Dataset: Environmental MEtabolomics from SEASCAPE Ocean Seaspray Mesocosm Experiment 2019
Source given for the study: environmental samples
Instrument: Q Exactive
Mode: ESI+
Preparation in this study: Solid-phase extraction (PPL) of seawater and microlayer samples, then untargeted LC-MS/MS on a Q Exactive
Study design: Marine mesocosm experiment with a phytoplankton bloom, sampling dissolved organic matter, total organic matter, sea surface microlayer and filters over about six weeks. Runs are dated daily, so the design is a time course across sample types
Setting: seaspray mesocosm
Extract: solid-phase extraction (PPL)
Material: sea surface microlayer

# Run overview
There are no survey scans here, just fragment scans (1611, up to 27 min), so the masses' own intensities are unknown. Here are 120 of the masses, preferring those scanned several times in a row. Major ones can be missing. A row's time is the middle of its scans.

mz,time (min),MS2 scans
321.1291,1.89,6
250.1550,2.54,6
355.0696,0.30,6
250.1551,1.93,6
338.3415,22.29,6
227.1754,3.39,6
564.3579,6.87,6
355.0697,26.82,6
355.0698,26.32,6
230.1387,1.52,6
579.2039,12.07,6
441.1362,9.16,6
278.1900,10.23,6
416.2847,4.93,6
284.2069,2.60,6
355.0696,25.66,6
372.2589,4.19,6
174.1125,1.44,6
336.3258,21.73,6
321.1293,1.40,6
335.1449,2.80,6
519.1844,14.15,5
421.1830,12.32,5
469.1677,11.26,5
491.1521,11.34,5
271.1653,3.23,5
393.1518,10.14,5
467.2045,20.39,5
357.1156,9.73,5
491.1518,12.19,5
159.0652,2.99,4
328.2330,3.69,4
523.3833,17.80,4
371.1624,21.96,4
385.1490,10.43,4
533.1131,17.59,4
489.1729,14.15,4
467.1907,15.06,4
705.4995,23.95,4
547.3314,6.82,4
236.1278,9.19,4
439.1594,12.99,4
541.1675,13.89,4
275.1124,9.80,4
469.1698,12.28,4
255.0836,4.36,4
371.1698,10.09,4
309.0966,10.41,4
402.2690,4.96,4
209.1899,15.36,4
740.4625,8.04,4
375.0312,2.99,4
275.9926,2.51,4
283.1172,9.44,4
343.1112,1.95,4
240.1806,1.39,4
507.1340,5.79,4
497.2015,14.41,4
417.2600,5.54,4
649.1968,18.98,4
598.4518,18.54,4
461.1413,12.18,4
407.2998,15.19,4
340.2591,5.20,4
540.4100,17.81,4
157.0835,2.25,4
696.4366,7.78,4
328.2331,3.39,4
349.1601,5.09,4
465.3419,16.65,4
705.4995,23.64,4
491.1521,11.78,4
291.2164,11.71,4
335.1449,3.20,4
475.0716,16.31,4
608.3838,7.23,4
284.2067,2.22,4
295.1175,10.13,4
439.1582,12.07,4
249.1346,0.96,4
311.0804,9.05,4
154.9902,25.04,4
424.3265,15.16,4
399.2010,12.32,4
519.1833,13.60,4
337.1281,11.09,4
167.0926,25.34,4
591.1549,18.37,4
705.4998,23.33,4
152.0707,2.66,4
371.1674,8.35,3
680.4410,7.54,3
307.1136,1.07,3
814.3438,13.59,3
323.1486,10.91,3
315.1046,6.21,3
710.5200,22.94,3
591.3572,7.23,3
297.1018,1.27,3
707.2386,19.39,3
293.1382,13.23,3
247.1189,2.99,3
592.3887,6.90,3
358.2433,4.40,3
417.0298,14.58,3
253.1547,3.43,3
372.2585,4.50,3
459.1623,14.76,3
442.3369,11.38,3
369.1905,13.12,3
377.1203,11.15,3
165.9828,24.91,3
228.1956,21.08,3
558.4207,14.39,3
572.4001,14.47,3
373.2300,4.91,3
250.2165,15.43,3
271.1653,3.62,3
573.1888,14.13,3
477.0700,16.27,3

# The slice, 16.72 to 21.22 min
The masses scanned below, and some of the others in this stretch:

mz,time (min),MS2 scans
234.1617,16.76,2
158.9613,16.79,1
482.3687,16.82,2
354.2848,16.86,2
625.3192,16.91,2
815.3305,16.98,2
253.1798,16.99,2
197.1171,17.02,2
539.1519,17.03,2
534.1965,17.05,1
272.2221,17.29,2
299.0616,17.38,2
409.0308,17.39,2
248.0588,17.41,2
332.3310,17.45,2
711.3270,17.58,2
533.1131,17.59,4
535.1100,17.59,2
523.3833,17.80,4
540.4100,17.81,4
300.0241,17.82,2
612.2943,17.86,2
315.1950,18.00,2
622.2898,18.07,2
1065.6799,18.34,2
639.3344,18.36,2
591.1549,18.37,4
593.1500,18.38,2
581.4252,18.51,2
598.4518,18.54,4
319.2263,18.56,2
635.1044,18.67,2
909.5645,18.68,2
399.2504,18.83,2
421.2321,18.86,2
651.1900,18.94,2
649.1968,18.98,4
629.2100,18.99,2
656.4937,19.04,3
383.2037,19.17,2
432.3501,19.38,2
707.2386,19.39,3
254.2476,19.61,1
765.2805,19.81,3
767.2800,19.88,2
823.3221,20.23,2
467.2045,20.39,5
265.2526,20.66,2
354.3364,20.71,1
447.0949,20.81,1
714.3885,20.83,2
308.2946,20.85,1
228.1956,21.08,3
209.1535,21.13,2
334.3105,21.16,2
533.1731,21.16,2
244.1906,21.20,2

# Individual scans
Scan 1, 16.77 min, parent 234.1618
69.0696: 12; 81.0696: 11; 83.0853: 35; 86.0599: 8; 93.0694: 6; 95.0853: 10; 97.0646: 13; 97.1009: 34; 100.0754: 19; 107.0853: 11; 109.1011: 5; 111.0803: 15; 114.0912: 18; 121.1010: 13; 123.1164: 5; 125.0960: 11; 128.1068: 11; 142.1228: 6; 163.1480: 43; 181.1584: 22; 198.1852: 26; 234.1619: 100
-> Ion formula probably C12H25ClNO+.
Fragment ions: 69.0696: C5H9+; 81.0696: C6H9+; 83.0853: C6H11+; 86.0599: C4H8NO+; 93.0694: C7H9+; 95.0853: C7H11+; 97.0646: C6H9O+; 97.1009: C7H13+; 100.0754: C5H10NO+; 107.0853: C8H11+; 109.1011: C8H13+; 111.0803: C7H11O+; 114.0912: C6H12NO+; 121.1010: C9H13+; 123.1164: C9H15+; 125.0960: C8H13O+; 128.1068: C7H14NO+; 142.1228: C8H16NO+ (C4H9Cl lost); 198.1852: C12H24NO+ (HCl lost); 234.1619: C12H25ClNO+ precursor

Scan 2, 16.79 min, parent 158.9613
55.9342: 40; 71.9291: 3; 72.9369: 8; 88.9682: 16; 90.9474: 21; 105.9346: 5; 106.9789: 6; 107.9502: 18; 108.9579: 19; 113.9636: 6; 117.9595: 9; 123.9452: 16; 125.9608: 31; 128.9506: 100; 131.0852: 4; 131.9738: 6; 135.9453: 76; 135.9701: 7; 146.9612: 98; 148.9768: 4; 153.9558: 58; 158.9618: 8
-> Likely salt cluster ion.

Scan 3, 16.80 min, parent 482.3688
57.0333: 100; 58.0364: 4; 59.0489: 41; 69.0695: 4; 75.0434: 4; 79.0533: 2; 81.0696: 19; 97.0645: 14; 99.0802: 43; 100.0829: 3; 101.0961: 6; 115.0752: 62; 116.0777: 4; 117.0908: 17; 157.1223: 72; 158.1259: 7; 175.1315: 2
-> Likely formula C24H48O8 ([M+NH4]+, ion C24H52NO8+). Class: Organooxygen compounds.
Candidates for C24H48O8 [M+NH4]+, with the chance of each: C=CCOCC(C)OCC(C)OCC(C)OCC(C)OCC(C)OCC(C)OCC(C)O (in silico) (22%); not listed (78%)
Fragment ions: 57.0333: C3H5O+; 59.0489: C3H7O+; 81.0696: C6H9+; 97.0645: C6H9O+; 99.0802: C6H11O+; 101.0961: C6H13O+; 115.0752: C6H11O2+; 117.0908: C6H13O2+; 157.1223: C9H17O2+

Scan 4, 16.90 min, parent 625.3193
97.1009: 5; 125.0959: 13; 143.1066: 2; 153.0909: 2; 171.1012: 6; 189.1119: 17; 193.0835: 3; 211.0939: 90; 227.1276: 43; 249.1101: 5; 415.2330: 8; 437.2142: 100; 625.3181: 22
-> Ion formula probably C30H50NaO12+.
Fragment ions: 97.1009: C7H13+; 125.0959: C8H13O+; 171.1012: C9H15O3+; 189.1119: C9H17O4+; 211.0939: C9H16NaO4+; 227.1276: C12H19O4+; 249.1101: C12H18NaO4+; 415.2330: C21H35O8+; 437.2142: C21H34NaO8+; 625.3181: C30H50NaO12+ precursor

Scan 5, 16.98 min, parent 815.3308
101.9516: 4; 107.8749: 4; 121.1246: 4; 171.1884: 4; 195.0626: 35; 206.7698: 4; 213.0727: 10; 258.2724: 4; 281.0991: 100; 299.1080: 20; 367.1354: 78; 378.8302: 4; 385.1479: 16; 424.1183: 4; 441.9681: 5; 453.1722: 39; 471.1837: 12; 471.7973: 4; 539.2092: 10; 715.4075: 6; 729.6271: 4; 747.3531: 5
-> Likely CC(O)CC(=O)OC(C)CC(=O)OC(C)CC(=O)OC(C)CC(=O)OC(C)CC(=O)OC(C)CC(=O)OC(C)CC(=O)OC(C)CC(=O)OC(C)CC(=O)O (C36H56O19, [M+Na]+). Class: Carboxylic acids and derivatives.
Candidates for C36H56O19 [M+Na]+, with the chance of each: CC(O)CC(=O)OC(C)CC(=O)OC(C)CC(=O)OC(C)CC(=O)OC(C)CC(=O)OC(C)CC(=O)OC(C)CC(=O)OC(C)CC(=O)OC(C)CC(=O)O (77%); not listed (23%)
Fragment ions: 195.0626: C8H12NaO4+; 213.0727: C8H14NaO5+; 281.0991: C12H18NaO6+; 367.1354: C16H24NaO8+; 385.1479: C18H25O9+; 453.1722: C20H30NaO10+

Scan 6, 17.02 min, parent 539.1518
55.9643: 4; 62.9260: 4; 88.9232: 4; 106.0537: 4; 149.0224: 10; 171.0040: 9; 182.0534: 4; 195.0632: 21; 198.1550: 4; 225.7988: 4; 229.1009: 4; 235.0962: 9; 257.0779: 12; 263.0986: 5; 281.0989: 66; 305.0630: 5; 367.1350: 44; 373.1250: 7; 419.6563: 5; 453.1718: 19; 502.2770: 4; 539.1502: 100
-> Likely formula C26H28O11 ([M+Na]+, ion C26H28NaO11+).
Candidates for C26H28O11 [M+Na]+, with the chance of each: O=C1OCCOCCOCCOC(=O)c2ccccc2C(=O)OCCOCCOC(=O)c2ccccc21 (in silico) (10%); not listed (90%)
Fragment ions: 149.0224: C8H5O3+; 195.0632: C8H12NaO4+; 229.1009: C18H13+; 235.0962: C13H15O4+; 257.0779: C13H14NaO4+; 281.0989: C12H18NaO6+; 305.0630: C13H14NaO7+; 373.1250: C18H22NaO7+; 539.1502: C26H28NaO11+ precursor

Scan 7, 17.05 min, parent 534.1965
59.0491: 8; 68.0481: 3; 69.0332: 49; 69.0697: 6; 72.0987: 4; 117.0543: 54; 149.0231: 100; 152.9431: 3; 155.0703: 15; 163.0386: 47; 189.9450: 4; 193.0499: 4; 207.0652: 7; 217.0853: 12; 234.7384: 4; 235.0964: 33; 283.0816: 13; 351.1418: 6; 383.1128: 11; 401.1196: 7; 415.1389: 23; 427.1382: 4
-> Elutes with scan 6, and together they fit one molecule, C26H28O11, as [M+Na]+ there and [M+NH4]+ here. The ion is then C26H32NO11+.
Fragment ions: 59.0491: C3H7O+; 69.0332: C4H5O+; 69.0697: C5H9+; 117.0543: C5H9O3+; 149.0231: C8H5O3+; 155.0703: C8H11O3+; 163.0386: C9H7O3+; 193.0499: C10H9O4+; 207.0652: C11H11O4+; 217.0853: C13H13O3+; 235.0964: C13H15O4+; 283.0816: C13H15O7+; 351.1418: C18H23O7+; 383.1128: C21H19O7+; 415.1389: C22H23O8+; 427.1382: C23H23O8+

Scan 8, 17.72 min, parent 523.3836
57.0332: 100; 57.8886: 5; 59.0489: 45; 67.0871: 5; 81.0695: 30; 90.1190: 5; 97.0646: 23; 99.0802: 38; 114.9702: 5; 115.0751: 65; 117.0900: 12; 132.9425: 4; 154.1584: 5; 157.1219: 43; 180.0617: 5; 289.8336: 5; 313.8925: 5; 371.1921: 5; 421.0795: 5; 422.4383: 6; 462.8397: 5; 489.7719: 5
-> Likely formula C27H54O9 ([M+H]+, ion C27H55O9+). Class: Organooxygen compounds.
Candidates, with the chance of each: PPG (9), CC(O)COC(C)COC(C)COC(C)COC(C)COC(C)COC(C)COC(C)COC(C)CO as [M+H-H2O]+ (16%); C=CCOCC(C)OCC(C)OCC(C)OCC(C)OCC(C)OCC(C)OCC(C)OCC(C)O as [M+H]+ (in silico) (14%); C=CCOC(C)COC(C)COC(C)COC(C)COC(C)COC(C)COC(C)COC(C)CO as [M+H]+ (in silico) (3%); not listed (67%)
Fragment ions: 57.0332: C3H5O+; 59.0489: C3H7O+; 81.0695: C6H9+; 97.0646: C6H9O+; 99.0802: C6H11O+; 115.0751: C6H11O2+; 117.0900: C6H13O2+; 157.1219: C9H17O2+

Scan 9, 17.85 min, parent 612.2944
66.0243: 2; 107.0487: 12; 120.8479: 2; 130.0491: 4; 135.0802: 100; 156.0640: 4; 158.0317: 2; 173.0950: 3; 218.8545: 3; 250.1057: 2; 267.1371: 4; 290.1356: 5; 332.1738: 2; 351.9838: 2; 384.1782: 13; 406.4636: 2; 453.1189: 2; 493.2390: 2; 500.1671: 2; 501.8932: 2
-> Ion formula C37H42NO7+; adduct and structure open. Class: Benzene and substituted derivatives.
Fragment ions: 107.0487: C7H7O+; 135.0802: C9H11O+; 267.1371: C18H19O2+

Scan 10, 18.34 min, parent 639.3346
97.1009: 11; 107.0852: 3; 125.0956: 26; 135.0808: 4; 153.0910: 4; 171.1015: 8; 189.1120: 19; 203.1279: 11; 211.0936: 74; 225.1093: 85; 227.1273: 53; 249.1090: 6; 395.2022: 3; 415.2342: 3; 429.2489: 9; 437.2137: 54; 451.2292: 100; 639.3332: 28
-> Likely formula C31H52O12 ([M+Na]+, ion C31H52NaO12+). Class: Glycerolipids.
Fragment ions: 97.1009: C7H13+; 125.0956: C8H13O+; 171.1015: C9H15O3+; 189.1120: C9H17O4+; 203.1279: C10H19O4+; 211.0936: C9H16NaO4+; 225.1093: C10H18NaO4+; 227.1273: C12H19O4+; 249.1090: C12H18NaO4+; 429.2489: C22H37O8+; 437.2137: C21H34NaO8+; 451.2292: C22H36NaO8+; 639.3332: C31H52NaO12+ precursor

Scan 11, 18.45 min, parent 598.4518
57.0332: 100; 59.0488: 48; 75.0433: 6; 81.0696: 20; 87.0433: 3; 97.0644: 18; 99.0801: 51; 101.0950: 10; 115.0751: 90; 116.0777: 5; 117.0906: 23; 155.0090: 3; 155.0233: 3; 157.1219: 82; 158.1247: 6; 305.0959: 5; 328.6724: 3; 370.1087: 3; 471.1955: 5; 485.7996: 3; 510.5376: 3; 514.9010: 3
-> Likely formula C30H60O10 ([M+NH4]+, ion C30H64NO10+). Class: Organooxygen compounds.
Candidates for C30H60O10 [M+NH4]+, with the chance of each: C=CCOCC(C)OCC(C)OCC(C)OCC(C)OCC(C)OCC(C)OCC(C)OCC(C)OCC(C)O (in silico) (18%); C=CCOC(C)COC(C)COC(C)COC(C)COC(C)COC(C)COC(C)COC(C)COC(C)CO (in silico) (5%); not listed (77%)
Fragment ions: 57.0332: C3H5O+; 59.0488: C3H7O+; 75.0433: C3H7O2+; 81.0696: C6H9+; 97.0644: C6H9O+; 99.0801: C6H11O+; 101.0950: C6H13O+; 115.0751: C6H11O2+; 117.0906: C6H13O2+; 157.1219: C9H17O2+

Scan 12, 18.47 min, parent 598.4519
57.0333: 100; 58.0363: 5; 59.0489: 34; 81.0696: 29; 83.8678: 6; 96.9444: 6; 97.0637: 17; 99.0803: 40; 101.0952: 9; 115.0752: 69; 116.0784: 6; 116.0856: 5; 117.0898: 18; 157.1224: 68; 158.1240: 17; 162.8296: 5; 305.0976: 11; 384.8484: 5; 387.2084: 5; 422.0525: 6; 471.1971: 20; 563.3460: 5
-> Likely formula C30H60O10 ([M+NH4]+, ion C30H64NO10+). Class: Organooxygen compounds.
Candidates for C30H60O10 [M+NH4]+, with the chance of each: C=CCOCC(C)OCC(C)OCC(C)OCC(C)OCC(C)OCC(C)OCC(C)OCC(C)OCC(C)O (in silico) (18%); C=CCOC(C)COC(C)COC(C)COC(C)COC(C)COC(C)COC(C)COC(C)COC(C)CO (in silico) (5%); not listed (77%)
Fragment ions: 57.0333: C3H5O+; 59.0489: C3H7O+; 81.0696: C6H9+; 97.0637: C6H9O+; 99.0803: C6H11O+; 101.0952: C6H13O+; 115.0752: C6H11O2+; 117.0898: C6H13O2+; 157.1224: C9H17O2+

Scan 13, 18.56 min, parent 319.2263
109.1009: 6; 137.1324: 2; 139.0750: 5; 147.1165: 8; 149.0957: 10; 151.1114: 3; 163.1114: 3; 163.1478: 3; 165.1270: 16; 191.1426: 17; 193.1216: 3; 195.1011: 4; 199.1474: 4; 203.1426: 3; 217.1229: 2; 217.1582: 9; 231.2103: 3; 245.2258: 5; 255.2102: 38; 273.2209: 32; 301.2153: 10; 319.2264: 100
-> Likely formula C20H30O3 ([M+H]+, ion C20H31O3+). Class: Prenol lipids.
Fragment ions: 109.1009: C8H13+; 137.1324: C10H17+; 139.0750: C8H11O2+; 147.1165: C11H15+; 149.0957: C10H13O+; 151.1114: C10H15O+; 163.1114: C11H15O+; 163.1478: C12H19+; 165.1270: C11H17O+; 191.1426: C13H19O+; 193.1216: C12H17O2+; 195.1011: C11H15O3+; 199.1474: C15H19+; 203.1426: C14H19O+; 217.1582: C15H21O+; 231.2103: C17H27+ (C3H4O3 lost); 245.2258: C18H29+ (C2H2O3 lost); 255.2102: C19H27+ (CH2O2 + H2O lost); 273.2209: C19H29O+ (CH2O2 lost); 301.2153: C20H29O2+ (H2O lost); 319.2264: C20H31O3+ precursor

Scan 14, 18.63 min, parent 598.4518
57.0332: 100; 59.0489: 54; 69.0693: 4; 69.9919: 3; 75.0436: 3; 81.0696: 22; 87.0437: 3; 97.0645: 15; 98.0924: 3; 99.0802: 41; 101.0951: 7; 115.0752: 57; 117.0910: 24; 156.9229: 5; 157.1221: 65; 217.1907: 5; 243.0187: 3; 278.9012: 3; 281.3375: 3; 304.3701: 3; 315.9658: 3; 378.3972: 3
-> Likely formula C30H60O10 ([M+NH4]+, ion C30H64NO10+). Class: Organooxygen compounds.
Candidates for C30H60O10 [M+NH4]+, with the chance of each: C=CCOCC(C)OCC(C)OCC(C)OCC(C)OCC(C)OCC(C)OCC(C)OCC(C)OCC(C)O (in silico) (18%); C=CCOC(C)COC(C)COC(C)COC(C)COC(C)COC(C)COC(C)COC(C)COC(C)CO (in silico) (5%); not listed (77%)
Fragment ions: 57.0332: C3H5O+; 59.0489: C3H7O+; 81.0696: C6H9+; 97.0645: C6H9O+; 99.0802: C6H11O+; 101.0951: C6H13O+; 115.0752: C6H11O2+; 117.0910: C6H13O2+; 157.1221: C9H17O2+

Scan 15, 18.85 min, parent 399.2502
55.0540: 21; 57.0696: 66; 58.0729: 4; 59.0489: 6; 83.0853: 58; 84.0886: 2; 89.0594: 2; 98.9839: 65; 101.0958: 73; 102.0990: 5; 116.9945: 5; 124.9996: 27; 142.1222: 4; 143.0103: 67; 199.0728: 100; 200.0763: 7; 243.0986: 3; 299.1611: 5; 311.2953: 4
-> C18H39O7P, seen as [M+H]+. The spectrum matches Tri(butoxyethyl)phosphate, CCCCOCCOP(=O)(OCCOCCCC)OCCOCCCC (MSI level 2). A positional isomer or stereoisomer could give the same spectrum. Belongs to Organic acids and derivatives / Organic phosphoric acids and derivatives.
Fragment ions: 55.0540: C4H7+; 57.0696: C4H9+; 59.0489: C3H7O+; 83.0853: C6H11+; 89.0594: C4H9O2+; 98.9839: H4O4P+; 101.0958: C6H13O+; 124.9996: C2H6O4P+; 143.0103: C2H8O5P+; 199.0728: C6H16O5P+; 243.0986: C8H20O6P+; 299.1611: C12H28O6P+

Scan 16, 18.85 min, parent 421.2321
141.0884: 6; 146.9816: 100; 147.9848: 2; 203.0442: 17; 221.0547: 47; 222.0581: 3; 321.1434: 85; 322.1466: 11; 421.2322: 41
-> Appears at about the same time as scan 15, and the two masses fit one molecule, C18H39O7P, as [M+H]+ there and [M+Na]+ here. The ion is then C18H39NaO7P+.
Candidates for C18H39O7P [M+Na]+, with the chance of each: Tri(butoxyethyl)phosphate, CCCCOCCOP(=O)(OCCOCCCC)OCCOCCCC (17%); not listed (83%)
Fragment ions: 141.0884: C6H14NaO2+; 146.9816: C2H5NaO4P+; 203.0442: C6H13NaO4P+; 221.0547: C6H15NaO5P+; 321.1434: C12H27NaO6P+; 421.2322: C18H39NaO7P+ precursor

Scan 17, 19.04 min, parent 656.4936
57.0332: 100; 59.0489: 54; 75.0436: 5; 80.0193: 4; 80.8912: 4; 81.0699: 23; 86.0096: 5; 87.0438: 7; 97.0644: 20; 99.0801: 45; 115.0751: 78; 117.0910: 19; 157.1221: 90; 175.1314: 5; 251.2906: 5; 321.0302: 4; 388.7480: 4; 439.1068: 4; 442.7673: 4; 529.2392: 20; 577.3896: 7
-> Likely formula C33H66O11 ([M+NH4]+, ion C33H70NO11+). Class: Organooxygen compounds.
Candidates for C33H66O11 [M+NH4]+, with the chance of each: C=CCOCC(C)OCC(C)OCC(C)OCC(C)OCC(C)OCC(C)OCC(C)OCC(C)OCC(C)OCC(C)O (in silico) (10%); C=CCOC(C)COC(C)COC(C)COC(C)COC(C)COC(C)COC(C)COC(C)COC(C)COC(C)CO (in silico) (8%); CCC(C)(C)C(=O)OCC(C)OCC(C)OCC(C)OCC(C)OCC(C)OCC(C)OCC(C)OCC(C)OCC(C)O (3%); C=CCOCCCOCCCOCCCOCCCOCCCOCCCOCCCOCCCOCCCOCC(C)O (3%); not listed (76%)
Fragment ions: 57.0332: C3H5O+; 59.0489: C3H7O+; 75.0436: C3H7O2+; 81.0699: C6H9+; 87.0438: C4H7O2+; 97.0644: C6H9O+; 99.0801: C6H11O+; 115.0751: C6H11O2+; 117.0910: C6H13O2+; 157.1221: C9H17O2+

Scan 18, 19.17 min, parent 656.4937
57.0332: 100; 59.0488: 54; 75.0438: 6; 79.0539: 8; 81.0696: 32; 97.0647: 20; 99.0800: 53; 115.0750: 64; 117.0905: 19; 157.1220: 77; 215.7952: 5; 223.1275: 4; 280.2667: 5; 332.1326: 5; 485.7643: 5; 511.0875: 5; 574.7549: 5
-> Likely formula C33H66O11 ([M+NH4]+, ion C33H70NO11+). Class: Organooxygen compounds.
Candidates for C33H66O11 [M+NH4]+, with the chance of each: C=CCOCC(C)OCC(C)OCC(C)OCC(C)OCC(C)OCC(C)OCC(C)OCC(C)OCC(C)OCC(C)O (in silico) (10%); C=CCOC(C)COC(C)COC(C)COC(C)COC(C)COC(C)COC(C)COC(C)COC(C)COC(C)CO (in silico) (8%); CCC(C)(C)C(=O)OCC(C)OCC(C)OCC(C)OCC(C)OCC(C)OCC(C)OCC(C)OCC(C)OCC(C)O (3%); C=CCOCCCOCCCOCCCOCCCOCCCOCCCOCCCOCCCOCCCOCC(C)O (3%); not listed (76%)
Fragment ions: 57.0332: C3H5O+; 59.0488: C3H7O+; 75.0438: C3H7O2+; 79.0539: C6H7+; 81.0696: C6H9+; 97.0647: C6H9O+; 99.0800: C6H11O+; 115.0750: C6H11O2+; 117.0905: C6H13O2+; 157.1220: C9H17O2+

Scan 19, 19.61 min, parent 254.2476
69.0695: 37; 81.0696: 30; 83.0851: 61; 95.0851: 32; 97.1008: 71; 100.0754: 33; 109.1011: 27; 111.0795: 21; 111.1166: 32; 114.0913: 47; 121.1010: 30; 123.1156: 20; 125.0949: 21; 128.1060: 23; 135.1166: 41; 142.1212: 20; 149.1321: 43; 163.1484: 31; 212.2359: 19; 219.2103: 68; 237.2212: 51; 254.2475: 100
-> Likely formula C16H31NO ([M+H]+, ion C16H32NO+). Class: Fatty Acyls.
Fragment ions: 69.0695: C5H9+; 81.0696: C6H9+; 83.0851: C6H11+; 95.0851: C7H11+; 97.1008: C7H13+; 100.0754: C5H10NO+; 109.1011: C8H13+; 111.0795: C7H11O+; 111.1166: C8H15+; 114.0913: C6H12NO+; 121.1010: C9H13+; 123.1156: C9H15+; 125.0949: C8H13O+; 128.1060: C7H14NO+; 135.1166: C10H15+; 212.2359: C14H30N+ (C2H2O lost); 219.2103: C16H27+ (H2O + NH3 lost); 237.2212: C16H29O+ (NH3 lost); 254.2475: C16H32NO+ precursor

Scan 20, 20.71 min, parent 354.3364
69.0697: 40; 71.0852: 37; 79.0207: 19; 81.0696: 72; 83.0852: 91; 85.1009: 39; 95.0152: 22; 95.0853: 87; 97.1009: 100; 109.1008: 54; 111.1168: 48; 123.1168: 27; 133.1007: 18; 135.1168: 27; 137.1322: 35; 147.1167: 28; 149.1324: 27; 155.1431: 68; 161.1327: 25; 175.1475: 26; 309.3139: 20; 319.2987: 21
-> Ion formula C22H44NO2+; adduct and structure open.
Fragment ions: 69.0697: C5H9+; 71.0852: C5H11+; 81.0696: C6H9+; 83.0852: C6H11+; 85.1009: C6H13+; 95.0853: C7H11+; 97.1009: C7H13+; 109.1008: C8H13+; 111.1168: C8H15+; 123.1168: C9H15+; 133.1007: C10H13+; 135.1168: C10H15+; 137.1322: C10H17+; 147.1167: C11H15+; 149.1324: C11H17+; 155.1431: C10H19O+; 161.1327: C12H17+; 175.1475: C13H19+; 309.3139: C21H41O+ (CH3NO lost); 319.2987: C22H39O+ (H2O + NH3 lost)

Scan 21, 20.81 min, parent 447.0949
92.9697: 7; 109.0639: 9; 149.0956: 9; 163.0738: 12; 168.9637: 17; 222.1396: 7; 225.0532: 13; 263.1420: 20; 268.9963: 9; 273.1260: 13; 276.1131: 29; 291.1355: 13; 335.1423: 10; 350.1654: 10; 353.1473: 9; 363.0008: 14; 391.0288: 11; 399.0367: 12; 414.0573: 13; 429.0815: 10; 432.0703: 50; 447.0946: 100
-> Likely formula C26H23BrO2 ([M+H]+, ion C26H24BrO2+).
Fragment ions: 109.0639: C7H9O+; 149.0956: C10H13O+; 168.9637: C7H6Br+; 222.1396: C17H18+•; 263.1420: C19H19O+; 268.9963: C15H10Br+; 273.1260: C20H17O+; 276.1131: C19H16O2+•; 335.1423: C25H19O+; 350.1654: C26H22O+•; 363.0008: C20H12BrO2+ (C6H12 lost); 399.0367: C24H16BrO+; 432.0703: C25H21BrO2+•; 447.0946: C26H24BrO2+ precursor

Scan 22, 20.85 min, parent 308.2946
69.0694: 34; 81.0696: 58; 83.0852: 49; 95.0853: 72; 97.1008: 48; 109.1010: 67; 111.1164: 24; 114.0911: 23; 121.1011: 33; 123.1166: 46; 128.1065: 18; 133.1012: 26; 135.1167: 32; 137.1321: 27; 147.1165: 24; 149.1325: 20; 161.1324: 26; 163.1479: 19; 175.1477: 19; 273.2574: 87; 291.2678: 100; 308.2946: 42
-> Tentatively the lipid FA 20:2 amide (C20H37NO, [M+H]+).
Fragment ions: 69.0694: C5H9+; 81.0696: C6H9+; 83.0852: C6H11+; 95.0853: C7H11+; 97.1008: C7H13+; 109.1010: C8H13+; 111.1164: C8H15+; 114.0911: C6H12NO+; 121.1011: C9H13+; 123.1166: C9H15+; 128.1065: C7H14NO+; 133.1012: C10H13+; 135.1167: C10H15+; 137.1321: C10H17+; 147.1165: C11H15+; 149.1325: C11H17+; 161.1324: C12H17+; 163.1479: C12H19+; 273.2574: C20H33+ (H2O + NH3 lost); 291.2678: C20H35O+ (NH3 lost); 308.2946: C20H38NO+ precursor

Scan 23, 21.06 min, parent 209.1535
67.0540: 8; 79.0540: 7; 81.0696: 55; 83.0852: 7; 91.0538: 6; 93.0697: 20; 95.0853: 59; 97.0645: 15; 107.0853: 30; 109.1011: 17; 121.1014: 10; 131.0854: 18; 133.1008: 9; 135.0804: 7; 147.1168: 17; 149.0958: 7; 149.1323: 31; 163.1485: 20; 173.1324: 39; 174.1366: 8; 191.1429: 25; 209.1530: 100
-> Ion formula C13H21O2+; adduct and structure open.
Fragment ions: 67.0540: C5H7+; 79.0540: C6H7+; 81.0696: C6H9+; 83.0852: C6H11+; 91.0538: C7H7+; 93.0697: C7H9+; 95.0853: C7H11+; 97.0645: C6H9O+; 107.0853: C8H11+; 109.1011: C8H13+; 121.1014: C9H13+ (C4H8O2 lost); 131.0854: C10H11+; 133.1008: C10H13+ (C3H8O2 lost); 135.0804: C9H11O+ (C4H10O lost); 147.1168: C11H15+ (C2H6O2 lost); 149.0958: C10H13O+ (C3H8O lost); 149.1323: C11H17+ (C2H4O2 lost); 163.1485: C12H19+ (CH2O2 lost); 173.1324: C13H17+ (2 H2O lost); 191.1429: C13H19O+ (H2O lost); 209.1530: C13H21O2+ precursor

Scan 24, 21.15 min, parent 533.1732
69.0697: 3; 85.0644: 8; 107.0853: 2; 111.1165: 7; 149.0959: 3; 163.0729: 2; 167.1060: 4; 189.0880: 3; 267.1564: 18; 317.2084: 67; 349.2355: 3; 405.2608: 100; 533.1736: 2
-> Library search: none. Formula: undetermined. Low-mass fragments fit 111.1165 C8H15+, 85.0644 C5H9O+.

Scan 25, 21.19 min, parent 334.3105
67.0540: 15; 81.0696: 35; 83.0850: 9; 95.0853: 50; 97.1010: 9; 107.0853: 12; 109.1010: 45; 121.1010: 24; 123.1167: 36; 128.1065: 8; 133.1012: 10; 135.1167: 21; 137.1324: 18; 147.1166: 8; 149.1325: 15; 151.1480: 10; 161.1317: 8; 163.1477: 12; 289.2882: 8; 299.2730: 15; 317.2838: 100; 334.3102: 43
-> Ion formula C22H40NO+; adduct and structure open.
Fragment ions: 67.0540: C5H7+; 81.0696: C6H9+; 83.0850: C6H11+; 95.0853: C7H11+; 97.1010: C7H13+; 107.0853: C8H11+; 109.1010: C8H13+; 121.1010: C9H13+; 123.1167: C9H15+; 128.1065: C7H14NO+; 133.1012: C10H13+; 135.1167: C10H15+; 137.1324: C10H17+; 147.1166: C11H15+; 149.1325: C11H17+; 151.1480: C11H19+; 161.1317: C12H17+; 163.1477: C12H19+; 289.2882: C21H37+ (CH3NO lost); 299.2730: C22H35+ (H2O + NH3 lost); 317.2838: C22H37O+ (NH3 lost); 334.3102: C22H40NO+ precursor

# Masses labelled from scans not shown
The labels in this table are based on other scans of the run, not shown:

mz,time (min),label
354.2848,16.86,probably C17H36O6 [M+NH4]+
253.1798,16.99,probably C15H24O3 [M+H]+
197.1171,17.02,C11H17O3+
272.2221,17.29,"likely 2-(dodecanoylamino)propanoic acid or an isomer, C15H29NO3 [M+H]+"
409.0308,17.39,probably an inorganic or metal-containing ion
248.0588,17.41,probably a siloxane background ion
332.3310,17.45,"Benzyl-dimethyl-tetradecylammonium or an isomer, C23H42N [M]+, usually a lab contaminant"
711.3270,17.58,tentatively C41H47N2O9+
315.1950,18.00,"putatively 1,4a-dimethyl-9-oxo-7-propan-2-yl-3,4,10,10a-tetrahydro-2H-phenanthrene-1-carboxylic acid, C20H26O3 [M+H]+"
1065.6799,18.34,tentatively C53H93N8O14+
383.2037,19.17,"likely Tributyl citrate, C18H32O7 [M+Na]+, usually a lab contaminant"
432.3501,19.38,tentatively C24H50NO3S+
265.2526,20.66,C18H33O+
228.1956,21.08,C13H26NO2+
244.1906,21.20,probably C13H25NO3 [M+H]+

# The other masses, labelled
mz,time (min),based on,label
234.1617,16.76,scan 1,tentatively C12H25ClNO+
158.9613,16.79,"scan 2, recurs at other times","probably a salt cluster ion (perhaps background, or a peak's tail)"
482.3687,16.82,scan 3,probably C24H48O8 [M+NH4]+
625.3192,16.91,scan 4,tentatively C30H50NaO12+
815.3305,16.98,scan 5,"likely CC(O)CC(=O)OC(C)CC(=O)OC(C)CC(=O)OC(C)CC(=O)OC(C)CC(=O)OC(C)CC(=O)OC(C)CC(=O)OC(C)CC(=O)OC(C)CC(=O)O, C36H56O19 [M+Na]+, usually a lab contaminant"
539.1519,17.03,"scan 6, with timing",probably [M+Na]+ of the molecule that gives 534.1965 (C26H28O11)
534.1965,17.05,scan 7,probably C26H28O11 [M+NH4]+
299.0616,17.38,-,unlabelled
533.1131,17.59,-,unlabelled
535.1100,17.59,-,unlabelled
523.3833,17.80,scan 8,probably C27H54O9 [M+H]+
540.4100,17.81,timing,probably [M+NH4]+ of the molecule that gives 523.3833 (C27H54O9)
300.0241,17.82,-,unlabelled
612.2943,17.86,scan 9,C37H42NO7+
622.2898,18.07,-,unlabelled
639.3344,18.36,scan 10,probably C31H52O12 [M+Na]+
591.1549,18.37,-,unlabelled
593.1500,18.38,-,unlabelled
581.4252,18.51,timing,probably [M+H]+ of the molecule that gives 598.4518 (C30H60O10)
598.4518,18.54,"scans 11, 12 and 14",probably C30H60O10 [M+NH4]+
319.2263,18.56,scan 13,probably C20H30O3 [M+H]+
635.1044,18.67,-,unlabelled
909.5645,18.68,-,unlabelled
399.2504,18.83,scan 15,"putatively Tri(butoxyethyl)phosphate, C18H39O7P [M+H]+, usually a lab contaminant"
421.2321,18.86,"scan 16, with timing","probably [M+Na]+ of the molecule that gives 399.2504 (putatively Tri(butoxyethyl)phosphate), usually a lab contaminant"
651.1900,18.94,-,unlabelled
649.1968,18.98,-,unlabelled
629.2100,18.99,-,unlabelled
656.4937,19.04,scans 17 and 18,probably C33H66O11 [M+NH4]+
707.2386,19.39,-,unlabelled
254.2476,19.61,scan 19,probably C16H31NO [M+H]+
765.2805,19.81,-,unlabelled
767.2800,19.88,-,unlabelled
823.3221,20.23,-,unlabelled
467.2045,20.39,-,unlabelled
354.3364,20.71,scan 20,C22H44NO2+
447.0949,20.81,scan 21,probably C26H23BrO2 [M+H]+
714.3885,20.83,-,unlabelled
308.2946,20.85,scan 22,"tentatively FA 20:2 amide, C20H37NO [M+H]+"
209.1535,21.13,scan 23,C13H21O2+
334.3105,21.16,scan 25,C22H40NO+
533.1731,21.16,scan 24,unlabelled

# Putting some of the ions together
- At 17.05 min, 2 masses probably come from one molecule, C26H28O11: 534.1965 [M+NH4]+ and 539.1519 [M+Na]+.
- At 17.80 min, 2 masses probably come from one molecule, C27H54O9: 523.3833 [M+H]+ and 540.4100 [M+NH4]+.
- At 18.54 min, 2 masses probably come from one molecule, C30H60O10: 598.4518 [M+NH4]+ and 581.4252 [M+H]+.
- At 18.83 min, 2 masses probably come from one molecule, putatively Tri(butoxyethyl)phosphate (C18H39O7P), usually a lab contaminant: 399.2504 [M+H]+ and 421.2321 [M+Na]+.